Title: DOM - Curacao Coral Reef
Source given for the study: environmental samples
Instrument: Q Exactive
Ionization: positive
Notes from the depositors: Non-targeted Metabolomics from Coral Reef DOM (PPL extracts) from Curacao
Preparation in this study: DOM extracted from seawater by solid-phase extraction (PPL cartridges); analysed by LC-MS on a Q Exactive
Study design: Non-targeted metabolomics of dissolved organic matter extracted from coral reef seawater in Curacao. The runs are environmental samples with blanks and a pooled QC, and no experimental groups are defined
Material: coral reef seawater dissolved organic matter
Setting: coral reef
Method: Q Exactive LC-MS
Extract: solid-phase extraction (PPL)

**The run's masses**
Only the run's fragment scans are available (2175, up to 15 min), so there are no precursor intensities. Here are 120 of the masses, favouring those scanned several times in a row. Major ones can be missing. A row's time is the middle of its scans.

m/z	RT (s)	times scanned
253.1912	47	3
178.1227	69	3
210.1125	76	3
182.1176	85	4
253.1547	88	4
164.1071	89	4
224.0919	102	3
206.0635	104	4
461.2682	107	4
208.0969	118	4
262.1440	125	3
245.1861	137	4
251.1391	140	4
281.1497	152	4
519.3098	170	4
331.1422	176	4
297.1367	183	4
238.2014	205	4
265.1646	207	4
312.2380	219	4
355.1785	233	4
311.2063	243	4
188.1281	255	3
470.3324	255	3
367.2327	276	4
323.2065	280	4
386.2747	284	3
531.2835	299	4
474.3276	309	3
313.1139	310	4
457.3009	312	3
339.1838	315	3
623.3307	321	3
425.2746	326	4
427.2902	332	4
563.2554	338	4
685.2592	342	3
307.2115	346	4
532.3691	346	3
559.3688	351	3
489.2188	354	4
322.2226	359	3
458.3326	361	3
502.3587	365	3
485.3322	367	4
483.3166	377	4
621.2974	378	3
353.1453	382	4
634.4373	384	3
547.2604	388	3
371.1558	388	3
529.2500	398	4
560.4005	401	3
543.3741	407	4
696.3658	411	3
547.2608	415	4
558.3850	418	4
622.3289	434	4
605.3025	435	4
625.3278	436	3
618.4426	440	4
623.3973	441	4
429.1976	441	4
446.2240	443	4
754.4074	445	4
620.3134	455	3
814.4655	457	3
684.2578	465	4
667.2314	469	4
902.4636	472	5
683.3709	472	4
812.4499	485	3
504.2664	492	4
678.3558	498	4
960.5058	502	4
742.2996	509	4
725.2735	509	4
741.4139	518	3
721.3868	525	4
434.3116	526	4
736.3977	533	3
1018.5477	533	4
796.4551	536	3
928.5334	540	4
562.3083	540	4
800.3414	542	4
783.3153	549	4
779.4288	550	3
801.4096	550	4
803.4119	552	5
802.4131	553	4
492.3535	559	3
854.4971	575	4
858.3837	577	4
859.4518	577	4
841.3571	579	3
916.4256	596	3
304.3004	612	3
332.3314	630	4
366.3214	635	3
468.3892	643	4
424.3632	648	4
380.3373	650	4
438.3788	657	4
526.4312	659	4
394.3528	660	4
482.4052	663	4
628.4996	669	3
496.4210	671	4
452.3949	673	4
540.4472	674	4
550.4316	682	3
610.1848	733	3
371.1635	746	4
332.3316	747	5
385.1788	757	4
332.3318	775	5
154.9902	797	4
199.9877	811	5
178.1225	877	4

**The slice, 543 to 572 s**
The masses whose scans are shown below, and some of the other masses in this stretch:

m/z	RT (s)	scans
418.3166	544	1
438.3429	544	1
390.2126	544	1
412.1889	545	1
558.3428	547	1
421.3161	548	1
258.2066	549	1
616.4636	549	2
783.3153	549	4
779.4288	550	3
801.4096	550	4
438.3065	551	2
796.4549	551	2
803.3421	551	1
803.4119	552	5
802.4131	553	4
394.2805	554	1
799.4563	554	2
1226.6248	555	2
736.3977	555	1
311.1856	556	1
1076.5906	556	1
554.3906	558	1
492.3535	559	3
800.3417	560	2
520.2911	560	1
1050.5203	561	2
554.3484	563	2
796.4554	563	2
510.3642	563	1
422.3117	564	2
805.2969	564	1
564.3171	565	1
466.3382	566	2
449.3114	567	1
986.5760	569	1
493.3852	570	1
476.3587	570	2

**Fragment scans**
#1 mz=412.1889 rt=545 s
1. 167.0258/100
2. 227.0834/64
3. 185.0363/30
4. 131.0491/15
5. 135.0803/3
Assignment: C21H31ClNO5+; most likely C21H27ClO5 as [M+NH4]+. No structure assigned. Confidence 0.98.
Assigned peaks: 227.0834 C12H16ClO2+ | 185.0363 C9H10ClO2+ | 167.0258 C9H8ClO+ | 131.0491 C9H7O+
Candidates for C21H27ClO5 [M+NH4]+, with the chance of each: CC(C)(c1ccc(OCC(O)CO)cc1)c1ccc(OCC(O)CCl)cc1: 0.21 | none of these: 0.79

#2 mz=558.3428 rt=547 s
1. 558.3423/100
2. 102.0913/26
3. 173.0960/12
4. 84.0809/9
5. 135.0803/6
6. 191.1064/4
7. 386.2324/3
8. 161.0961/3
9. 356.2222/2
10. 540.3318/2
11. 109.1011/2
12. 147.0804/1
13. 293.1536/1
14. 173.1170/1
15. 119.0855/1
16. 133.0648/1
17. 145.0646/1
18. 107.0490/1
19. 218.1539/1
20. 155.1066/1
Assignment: C32H48NO7+; most likely C32H47NO7 as [M+H]+. No structure assigned. Confidence 0.78. Class: Benzene and substituted derivatives.
Assigned peaks: 558.3423 C32H48NO7+ (precursor) | 540.3318 C32H46NO6+ | 386.2324 C23H32NO4+ | 356.2222 C22H30NO3+ | 293.1536 C20H21O2+ | 191.1064 C12H15O2+ | 173.0960 C12H13O+ | 161.0961 C11H13O+ | 147.0804 C10H11O+ | 135.0803 C9H11O+ | 109.1011 C8H13+ | 102.0913 C5H12NO+ | 84.0809 C5H10N+

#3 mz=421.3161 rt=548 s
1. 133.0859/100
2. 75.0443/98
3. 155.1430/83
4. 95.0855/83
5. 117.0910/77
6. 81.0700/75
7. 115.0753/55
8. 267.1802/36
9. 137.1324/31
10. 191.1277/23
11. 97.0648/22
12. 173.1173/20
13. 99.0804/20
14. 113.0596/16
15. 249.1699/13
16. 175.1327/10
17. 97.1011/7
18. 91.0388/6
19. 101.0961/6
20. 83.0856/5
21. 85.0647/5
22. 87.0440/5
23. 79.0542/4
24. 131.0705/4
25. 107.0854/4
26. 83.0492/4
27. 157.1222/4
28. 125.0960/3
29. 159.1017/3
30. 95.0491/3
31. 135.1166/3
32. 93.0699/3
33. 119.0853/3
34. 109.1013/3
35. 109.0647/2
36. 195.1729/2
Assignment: Tentative composition C22H45O7+. Confidence 0.57.
Assigned peaks: 267.1802 C12H27O6+ | 249.1699 C12H25O5+ | 191.1277 C9H19O4+ | 175.1327 C9H19O3+ | 173.1173 C9H17O3+ | 155.1430 C10H19O+ | 137.1324 C10H17+ | 133.0859 C6H13O3+ | 117.0910 C6H13O2+ | 115.0753 C6H11O2+ | 113.0596 C6H9O2+ | 101.0961 C6H13O+ | 99.0804 C6H11O+ | 97.1011 C7H13+ | 97.0648 C6H9O+ | 95.0855 C7H11+ | 91.0388 C3H7O3+ | 87.0440 C4H7O2+ | 85.0647 C5H9O+ | 83.0856 C6H11+ | 81.0700 C6H9+ | 79.0542 C6H7+ | 75.0443 C3H7O2+
Candidates for C22H44O7 [M+H]+, with the chance of each: CCCCCCCCC=COOCCOCCOCCOCCOCCOCC: 0.18 | 2-hydroxyethyl 11,13-dihydroxy-10,14-dimethoxyoctadecanoate, CCCCC(OC)C(O)CC(O)C(CCCCCCCCC(=O)OCCO)OC: 0.07 | 2-hydroxyethyl 9,12-dihydroxy-10,13-dimethoxyoctadecanoate, CCCCCC(OC)C(O)CC(OC)C(O)CCCCCCCC(=O)OCCO: 0.04 | none of these: 0.71

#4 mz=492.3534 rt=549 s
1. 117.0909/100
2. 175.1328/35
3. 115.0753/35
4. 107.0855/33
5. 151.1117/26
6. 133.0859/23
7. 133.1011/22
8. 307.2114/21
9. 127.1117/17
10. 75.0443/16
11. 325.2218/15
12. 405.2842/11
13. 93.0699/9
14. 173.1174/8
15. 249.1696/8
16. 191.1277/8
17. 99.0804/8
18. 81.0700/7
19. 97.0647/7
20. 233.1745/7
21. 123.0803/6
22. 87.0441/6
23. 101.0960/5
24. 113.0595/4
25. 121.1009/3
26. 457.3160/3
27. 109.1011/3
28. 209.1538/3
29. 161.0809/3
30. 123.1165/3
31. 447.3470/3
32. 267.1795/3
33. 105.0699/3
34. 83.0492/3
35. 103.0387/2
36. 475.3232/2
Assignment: C25H50NO8+; most likely C25H46O8 as [M+NH4]+. No structure assigned. Confidence 0.93.
Assigned peaks: 405.2842 C21H41O7+ | 325.2218 C15H33O7+ | 307.2114 C15H31O6+ | 249.1696 C12H25O5+ | 233.1745 C12H25O4+ | 191.1277 C9H19O4+ | 175.1328 C9H19O3+ | 173.1174 C9H17O3+ | 151.1117 C10H15O+ | 133.1011 C10H13+ | 133.0859 C6H13O3+ | 127.1117 C8H15O+ | 123.0803 C8H11O+ | 117.0909 C6H13O2+ | 115.0753 C6H11O2+ | 113.0595 C6H9O2+ | 107.0855 C8H11+ | 101.0960 C6H13O+ | 99.0804 C6H11O+ | 97.0647 C6H9O+ | 93.0699 C7H9+ | 87.0441 C4H7O2+ | 81.0700 C6H9+ | 75.0443 C3H7O2+

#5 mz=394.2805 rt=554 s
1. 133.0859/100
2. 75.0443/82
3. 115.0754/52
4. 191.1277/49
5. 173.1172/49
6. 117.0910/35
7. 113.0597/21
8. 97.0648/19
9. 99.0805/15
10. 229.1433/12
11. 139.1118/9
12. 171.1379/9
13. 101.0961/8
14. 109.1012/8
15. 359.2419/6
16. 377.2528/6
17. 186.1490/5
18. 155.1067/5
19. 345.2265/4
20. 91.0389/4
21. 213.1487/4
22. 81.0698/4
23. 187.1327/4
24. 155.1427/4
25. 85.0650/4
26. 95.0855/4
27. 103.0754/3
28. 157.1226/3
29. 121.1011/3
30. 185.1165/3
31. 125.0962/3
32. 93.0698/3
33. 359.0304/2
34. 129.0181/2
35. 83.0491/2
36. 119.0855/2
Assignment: C19H40NO7+; most likely C19H36O7 as [M+NH4]+. No structure assigned. Confidence 0.95.
Assigned peaks: 377.2528 C19H37O7+ | 359.2419 C19H35O6+ | 345.2265 C18H33O6+ | 213.1487 C12H21O3+ | 191.1277 C9H19O4+ | 186.1490 C10H20NO2+ | 173.1172 C9H17O3+ | 171.1379 C10H19O2+ | 155.1067 C9H15O2+ | 139.1118 C9H15O+ | 133.0859 C6H13O3+ | 117.0910 C6H13O2+ | 115.0754 C6H11O2+ | 113.0597 C6H9O2+ | 109.1012 C8H13+ | 101.0961 C6H13O+ | 99.0805 C6H11O+ | 97.0648 C6H9O+ | 91.0389 C3H7O3+ | 75.0443 C3H7O2+

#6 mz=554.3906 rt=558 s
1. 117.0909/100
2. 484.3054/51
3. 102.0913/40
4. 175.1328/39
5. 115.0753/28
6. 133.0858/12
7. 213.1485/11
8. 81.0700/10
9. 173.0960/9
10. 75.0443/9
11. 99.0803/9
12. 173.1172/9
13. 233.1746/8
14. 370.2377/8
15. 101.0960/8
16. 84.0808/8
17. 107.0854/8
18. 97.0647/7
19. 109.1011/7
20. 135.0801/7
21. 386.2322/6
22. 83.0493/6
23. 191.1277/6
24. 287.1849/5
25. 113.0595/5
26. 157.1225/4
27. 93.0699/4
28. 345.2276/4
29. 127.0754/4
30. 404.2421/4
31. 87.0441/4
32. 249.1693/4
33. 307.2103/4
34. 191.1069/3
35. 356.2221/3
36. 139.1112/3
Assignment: Composition C27H56NO10+; not identified further. Confidence 0.91.
Assigned peaks: 287.1849 C15H27O5+ | 233.1746 C12H25O4+ | 213.1485 C12H21O3+ | 191.1277 C9H19O4+ | 175.1328 C9H19O3+ | 173.1172 C9H17O3+ | 173.0960 C12H13O+ | 157.1225 C9H17O2+ | 135.0801 C9H11O+ | 133.0858 C6H13O3+ | 127.0754 C7H11O2+ | 117.0909 C6H13O2+ | 115.0753 C6H11O2+ | 113.0595 C6H9O2+ | 109.1011 C8H13+ | 107.0854 C8H11+ | 101.0960 C6H13O+ | 99.0803 C6H11O+ | 97.0647 C6H9O+ | 93.0699 C7H9+ | 83.0493 C5H7O+ | 81.0700 C6H9+ | 75.0443 C3H7O2+

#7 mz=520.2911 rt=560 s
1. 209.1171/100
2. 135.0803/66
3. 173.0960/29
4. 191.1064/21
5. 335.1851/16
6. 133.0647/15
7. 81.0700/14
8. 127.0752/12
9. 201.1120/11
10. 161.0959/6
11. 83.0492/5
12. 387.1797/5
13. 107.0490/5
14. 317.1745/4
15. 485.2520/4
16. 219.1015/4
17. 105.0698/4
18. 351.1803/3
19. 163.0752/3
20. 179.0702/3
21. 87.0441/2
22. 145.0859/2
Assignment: C28H42NO8+; most likely C28H38O8 as [M+NH4]+. No structure assigned. Confidence 0.99.
Assigned peaks: 485.2520 C28H37O7+ | 387.1797 C22H27O6+ | 335.1851 C19H27O5+ | 317.1745 C19H25O4+ | 209.1171 C12H17O3+ | 201.1120 C10H17O4+ | 191.1064 C12H15O2+ | 173.0960 C12H13O+ | 161.0959 C11H13O+ | 135.0803 C9H11O+ | 133.0647 C9H9O+ | 127.0752 C7H11O2+ | 107.0490 C7H7O+ | 83.0492 C5H7O+ | 81.0700 C6H9+

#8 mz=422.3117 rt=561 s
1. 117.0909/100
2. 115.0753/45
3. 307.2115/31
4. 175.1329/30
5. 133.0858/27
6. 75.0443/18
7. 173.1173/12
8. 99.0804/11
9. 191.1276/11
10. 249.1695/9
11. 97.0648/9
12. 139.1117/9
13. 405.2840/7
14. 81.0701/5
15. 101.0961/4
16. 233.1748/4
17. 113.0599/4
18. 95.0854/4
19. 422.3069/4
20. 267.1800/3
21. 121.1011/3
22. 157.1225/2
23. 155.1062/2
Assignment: C21H44NO7+; most likely C21H40O7 as [M+NH4]+. No structure assigned. Confidence 0.86.
Assigned peaks: 422.3069 C21H44NO7+ (precursor) | 405.2840 C21H41O7+ | 307.2115 C15H31O6+ | 249.1695 C12H25O5+ | 233.1748 C12H25O4+ | 191.1276 C9H19O4+ | 175.1329 C9H19O3+ | 173.1173 C9H17O3+ | 139.1117 C9H15O+ | 133.0858 C6H13O3+ | 117.0909 C6H13O2+ | 115.0753 C6H11O2+ | 113.0599 C6H9O2+ | 101.0961 C6H13O+ | 99.0804 C6H11O+ | 97.0648 C6H9O+ | 81.0701 C6H9+ | 75.0443 C3H7O2+

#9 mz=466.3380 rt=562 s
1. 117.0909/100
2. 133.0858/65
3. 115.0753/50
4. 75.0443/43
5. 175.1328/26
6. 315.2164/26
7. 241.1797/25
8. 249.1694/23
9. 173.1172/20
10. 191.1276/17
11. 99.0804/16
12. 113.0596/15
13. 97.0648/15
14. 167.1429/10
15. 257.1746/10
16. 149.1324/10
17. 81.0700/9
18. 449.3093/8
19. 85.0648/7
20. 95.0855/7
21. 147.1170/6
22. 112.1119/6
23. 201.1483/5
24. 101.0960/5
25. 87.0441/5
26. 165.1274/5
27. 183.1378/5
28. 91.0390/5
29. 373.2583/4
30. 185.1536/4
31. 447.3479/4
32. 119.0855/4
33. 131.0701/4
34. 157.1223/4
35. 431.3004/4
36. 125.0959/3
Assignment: C23H48NO8+; most likely C23H44O8 as [M+NH4]+. No structure assigned. Confidence 0.80.
Assigned peaks: 449.3093 C23H45O8+ | 373.2583 C20H37O6+ | 249.1694 C12H25O5+ | 241.1797 C14H25O3+ | 201.1483 C11H21O3+ | 191.1276 C9H19O4+ | 185.1536 C11H21O2+ | 183.1378 C11H19O2+ | 175.1328 C9H19O3+ | 173.1172 C9H17O3+ | 167.1429 C11H19O+ | 165.1274 C11H17O+ | 149.1324 C11H17+ | 147.1170 C11H15+ | 133.0858 C6H13O3+ | 131.0701 C6H11O3+ | 119.0855 C9H11+ | 117.0909 C6H13O2+ | 115.0753 C6H11O2+ | 113.0596 C6H9O2+ | 101.0960 C6H13O+ | 99.0804 C6H11O+ | 97.0648 C6H9O+ | 95.0855 C7H11+ | 91.0390 C3H7O3+ | 87.0441 C4H7O2+ | 85.0648 C5H9O+ | 81.0700 C6H9+ | 75.0443 C3H7O2+

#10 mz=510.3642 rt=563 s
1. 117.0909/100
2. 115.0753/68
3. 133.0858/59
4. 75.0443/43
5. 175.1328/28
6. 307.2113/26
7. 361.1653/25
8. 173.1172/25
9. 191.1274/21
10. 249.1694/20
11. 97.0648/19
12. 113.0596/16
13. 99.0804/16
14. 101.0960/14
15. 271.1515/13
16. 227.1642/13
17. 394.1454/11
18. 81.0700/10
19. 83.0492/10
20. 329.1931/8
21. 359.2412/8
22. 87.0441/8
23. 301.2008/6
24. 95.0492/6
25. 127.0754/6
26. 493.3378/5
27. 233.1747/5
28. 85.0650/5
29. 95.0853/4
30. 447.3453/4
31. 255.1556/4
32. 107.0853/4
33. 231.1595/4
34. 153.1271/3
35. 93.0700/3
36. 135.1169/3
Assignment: C25H52NO9+; most likely C25H48O9 as [M+NH4]+. No structure assigned. Confidence 0.94.
Assigned peaks: 493.3378 C25H49O9+ | 307.2113 C15H31O6+ | 249.1694 C12H25O5+ | 233.1747 C12H25O4+ | 227.1642 C13H23O3+ | 191.1274 C9H19O4+ | 175.1328 C9H19O3+ | 173.1172 C9H17O3+ | 133.0858 C6H13O3+ | 127.0754 C7H11O2+ | 117.0909 C6H13O2+ | 115.0753 C6H11O2+ | 113.0596 C6H9O2+ | 101.0960 C6H13O+ | 99.0804 C6H11O+ | 97.0648 C6H9O+ | 95.0853 C7H11+ | 95.0492 C6H7O+ | 87.0441 C4H7O2+ | 85.0650 C5H9O+ | 83.0492 C5H7O+ | 81.0700 C6H9+ | 75.0443 C3H7O2+

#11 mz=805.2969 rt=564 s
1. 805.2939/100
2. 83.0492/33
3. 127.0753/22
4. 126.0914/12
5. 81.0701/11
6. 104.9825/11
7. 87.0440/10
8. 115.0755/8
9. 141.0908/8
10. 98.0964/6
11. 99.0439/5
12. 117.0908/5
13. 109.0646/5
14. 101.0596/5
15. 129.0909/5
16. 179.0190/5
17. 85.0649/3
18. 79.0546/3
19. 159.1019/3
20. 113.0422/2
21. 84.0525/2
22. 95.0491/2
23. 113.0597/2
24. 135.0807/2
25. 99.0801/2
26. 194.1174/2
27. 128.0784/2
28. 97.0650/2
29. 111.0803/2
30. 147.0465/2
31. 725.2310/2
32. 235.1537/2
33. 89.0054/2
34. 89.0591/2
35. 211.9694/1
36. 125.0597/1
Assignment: By mass alone: 159.1019 C8H15O3+, 141.0908 C8H13O2+, 135.0807 C9H11O+, 129.0909 C7H13O2+, 127.0753 C7H11O2+, 126.0914 C7H12NO+, 117.0908 C6H13O2+, 115.0755 C6H11O2+, 113.0597 C6H9O2+, 111.0803 C7H11O+, 109.0646 C7H9O+, 101.0596 C5H9O2+, 99.0801 C6H11O+, 99.0439 C5H7O2+, 98.0964 C6H12N+, 97.0650 C6H9O+, 95.0491 C6H7O+, 87.0440 C4H7O2+, 85.0649 C5H9O+, 83.0492 C5H7O+, 81.0701 C6H9+, 79.0546 C6H7+. No confident formula. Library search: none.

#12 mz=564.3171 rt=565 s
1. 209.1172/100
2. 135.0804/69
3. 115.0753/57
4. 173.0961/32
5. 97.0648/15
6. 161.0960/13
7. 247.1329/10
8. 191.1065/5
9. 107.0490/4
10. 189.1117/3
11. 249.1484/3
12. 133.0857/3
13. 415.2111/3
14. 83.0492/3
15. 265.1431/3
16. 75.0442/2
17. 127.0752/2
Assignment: Tentative formulas, best first: C30H46NO9+ 0.86. Assuming C30H46NO9+: fragments: 247.1329 C15H19O3+, 209.1172 C12H17O3+, 191.1065 C12H15O2+, 173.0961 C12H13O+, 161.0960 C11H13O+, 135.0804 C9H11O+, 115.0753 C6H11O2+, 97.0648 C6H9O+. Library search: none.

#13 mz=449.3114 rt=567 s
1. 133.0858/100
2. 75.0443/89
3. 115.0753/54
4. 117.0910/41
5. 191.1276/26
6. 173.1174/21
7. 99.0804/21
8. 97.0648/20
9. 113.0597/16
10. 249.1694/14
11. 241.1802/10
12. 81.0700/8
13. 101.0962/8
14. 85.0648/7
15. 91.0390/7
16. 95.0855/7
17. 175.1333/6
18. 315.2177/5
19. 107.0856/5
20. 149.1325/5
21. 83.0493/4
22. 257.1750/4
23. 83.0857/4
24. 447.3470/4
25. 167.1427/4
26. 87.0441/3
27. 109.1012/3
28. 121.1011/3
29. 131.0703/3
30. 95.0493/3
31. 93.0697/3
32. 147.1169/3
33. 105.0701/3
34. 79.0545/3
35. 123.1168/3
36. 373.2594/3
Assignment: Comes out with scan 9, and the two masses fit one molecule, C23H44O8, as [M+NH4]+ there and [M+H]+ here. The ion is then C23H45O8+.
Assigned peaks: 315.2177 C17H31O5+ | 249.1694 C12H25O5+ | 241.1802 C14H25O3+ | 191.1276 C9H19O4+ | 175.1333 C9H19O3+ | 173.1174 C9H17O3+ | 149.1325 C11H17+ | 133.0858 C6H13O3+ | 117.0910 C6H13O2+ | 115.0753 C6H11O2+ | 113.0597 C6H9O2+ | 107.0856 C8H11+ | 101.0962 C6H13O+ | 99.0804 C6H11O+ | 97.0648 C6H9O+ | 95.0855 C7H11+ | 91.0390 C3H7O3+ | 85.0648 C5H9O+ | 83.0493 C5H7O+ | 81.0700 C6H9+ | 75.0443 C3H7O2+

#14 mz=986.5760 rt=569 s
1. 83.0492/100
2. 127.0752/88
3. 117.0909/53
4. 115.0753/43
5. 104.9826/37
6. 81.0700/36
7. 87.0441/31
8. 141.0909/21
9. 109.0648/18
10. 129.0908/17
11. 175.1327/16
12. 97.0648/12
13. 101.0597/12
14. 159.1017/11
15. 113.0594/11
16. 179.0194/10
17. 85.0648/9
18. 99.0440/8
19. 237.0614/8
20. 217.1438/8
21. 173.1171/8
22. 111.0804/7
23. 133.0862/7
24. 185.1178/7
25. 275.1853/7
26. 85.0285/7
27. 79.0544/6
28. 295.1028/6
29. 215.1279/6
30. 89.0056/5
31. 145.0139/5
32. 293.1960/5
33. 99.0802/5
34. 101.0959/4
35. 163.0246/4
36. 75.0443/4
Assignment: By mass alone: 173.1171 C9H17O3+, 159.1017 C8H15O3+, 141.0909 C8H13O2+, 133.0862 C6H13O3+, 129.0908 C7H13O2+, 127.0752 C7H11O2+, 117.0909 C6H13O2+, 115.0753 C6H11O2+, 113.0594 C6H9O2+, 111.0804 C7H11O+, 109.0648 C7H9O+, 101.0597 C5H9O2+, 99.0440 C5H7O2+, 97.0648 C6H9O+, 87.0441 C4H7O2+, 85.0648 C5H9O+, 85.0285 C4H5O2+, 83.0492 C5H7O+, 81.0700 C6H9+, 79.0544 C6H7+. No confident formula. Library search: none.

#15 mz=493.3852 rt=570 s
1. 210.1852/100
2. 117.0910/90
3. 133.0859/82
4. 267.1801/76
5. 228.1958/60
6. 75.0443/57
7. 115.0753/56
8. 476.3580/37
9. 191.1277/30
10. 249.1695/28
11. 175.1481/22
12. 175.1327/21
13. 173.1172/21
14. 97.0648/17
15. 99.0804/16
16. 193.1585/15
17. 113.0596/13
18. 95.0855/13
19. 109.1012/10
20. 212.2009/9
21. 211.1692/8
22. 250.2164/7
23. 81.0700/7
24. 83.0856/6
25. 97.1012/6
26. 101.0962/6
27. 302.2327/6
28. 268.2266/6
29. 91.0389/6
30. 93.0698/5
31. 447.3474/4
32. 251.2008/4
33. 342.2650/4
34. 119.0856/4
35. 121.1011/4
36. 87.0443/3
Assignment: Tentative composition C25H53N2O7+. This ion alone may not settle the call. Confidence 0.89.
Assigned peaks: 476.3580 C25H50NO7+ | 302.2327 C16H32NO4+ | 268.2266 C16H30NO2+ | 267.1801 C12H27O6+ | 251.2008 C16H27O2+ | 250.2164 C16H28NO+ | 249.1695 C12H25O5+ | 228.1958 C13H26NO2+ | 212.2009 C13H26NO+ | 211.1692 C13H23O2+ | 210.1852 C13H24NO+ | 193.1585 C13H21O+ | 191.1277 C9H19O4+ | 175.1481 C13H19+ | 175.1327 C9H19O3+ | 173.1172 C9H17O3+ | 117.0910 C6H13O2+ | 115.0753 C6H11O2+ | 113.0596 C6H9O2+ | 109.1012 C8H13+ | 101.0962 C6H13O+ | 99.0804 C6H11O+ | 97.1012 C7H13+ | 97.0648 C6H9O+ | 95.0855 C7H11+ | 93.0698 C7H9+ | 91.0389 C3H7O3+ | 83.0856 C6H11+ | 81.0700 C6H9+ | 75.0443 C3H7O2+

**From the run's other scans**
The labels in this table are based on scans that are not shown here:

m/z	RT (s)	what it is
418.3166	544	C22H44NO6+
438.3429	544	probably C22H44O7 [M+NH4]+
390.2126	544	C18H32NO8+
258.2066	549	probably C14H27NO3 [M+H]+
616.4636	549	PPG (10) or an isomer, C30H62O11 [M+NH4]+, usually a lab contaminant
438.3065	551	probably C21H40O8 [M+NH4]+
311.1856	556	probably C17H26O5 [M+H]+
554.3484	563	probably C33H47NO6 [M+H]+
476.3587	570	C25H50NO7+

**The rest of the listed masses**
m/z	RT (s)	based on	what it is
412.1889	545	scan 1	probably C21H27ClO5 [M+NH4]+
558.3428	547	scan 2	probably C32H47NO7 [M+H]+
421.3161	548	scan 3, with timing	probably [M+H]+ of the molecule that gives 438.3429 (C22H44O7)
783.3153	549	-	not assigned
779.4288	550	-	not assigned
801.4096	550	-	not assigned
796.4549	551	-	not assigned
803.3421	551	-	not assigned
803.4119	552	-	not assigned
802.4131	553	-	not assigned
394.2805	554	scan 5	probably C19H36O7 [M+NH4]+
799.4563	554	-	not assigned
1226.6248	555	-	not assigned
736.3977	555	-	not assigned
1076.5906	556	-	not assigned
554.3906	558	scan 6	C27H56NO10+
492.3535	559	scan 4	probably C25H46O8 [M+NH4]+
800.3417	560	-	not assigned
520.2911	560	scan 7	probably C28H38O8 [M+NH4]+
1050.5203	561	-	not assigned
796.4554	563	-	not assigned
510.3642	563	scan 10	probably C25H48O9 [M+NH4]+
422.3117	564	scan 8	probably C21H40O7 [M+NH4]+
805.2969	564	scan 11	not assigned
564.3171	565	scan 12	not assigned
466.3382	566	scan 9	probably C23H44O8 [M+NH4]+
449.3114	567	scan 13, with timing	probably [M+H]+ of the molecule that gives 466.3382 (C23H44O8)
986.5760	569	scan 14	not assigned
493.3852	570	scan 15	tentatively C25H53N2O7+

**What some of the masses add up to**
- At 544 s, 2 masses probably come from one molecule, C22H44O7: 438.3429 [M+NH4]+ and 421.3161 [M+H]+.
- At 566 s, 2 masses probably come from one molecule, C23H44O8: 466.3382 [M+NH4]+ and 449.3114 [M+H]+.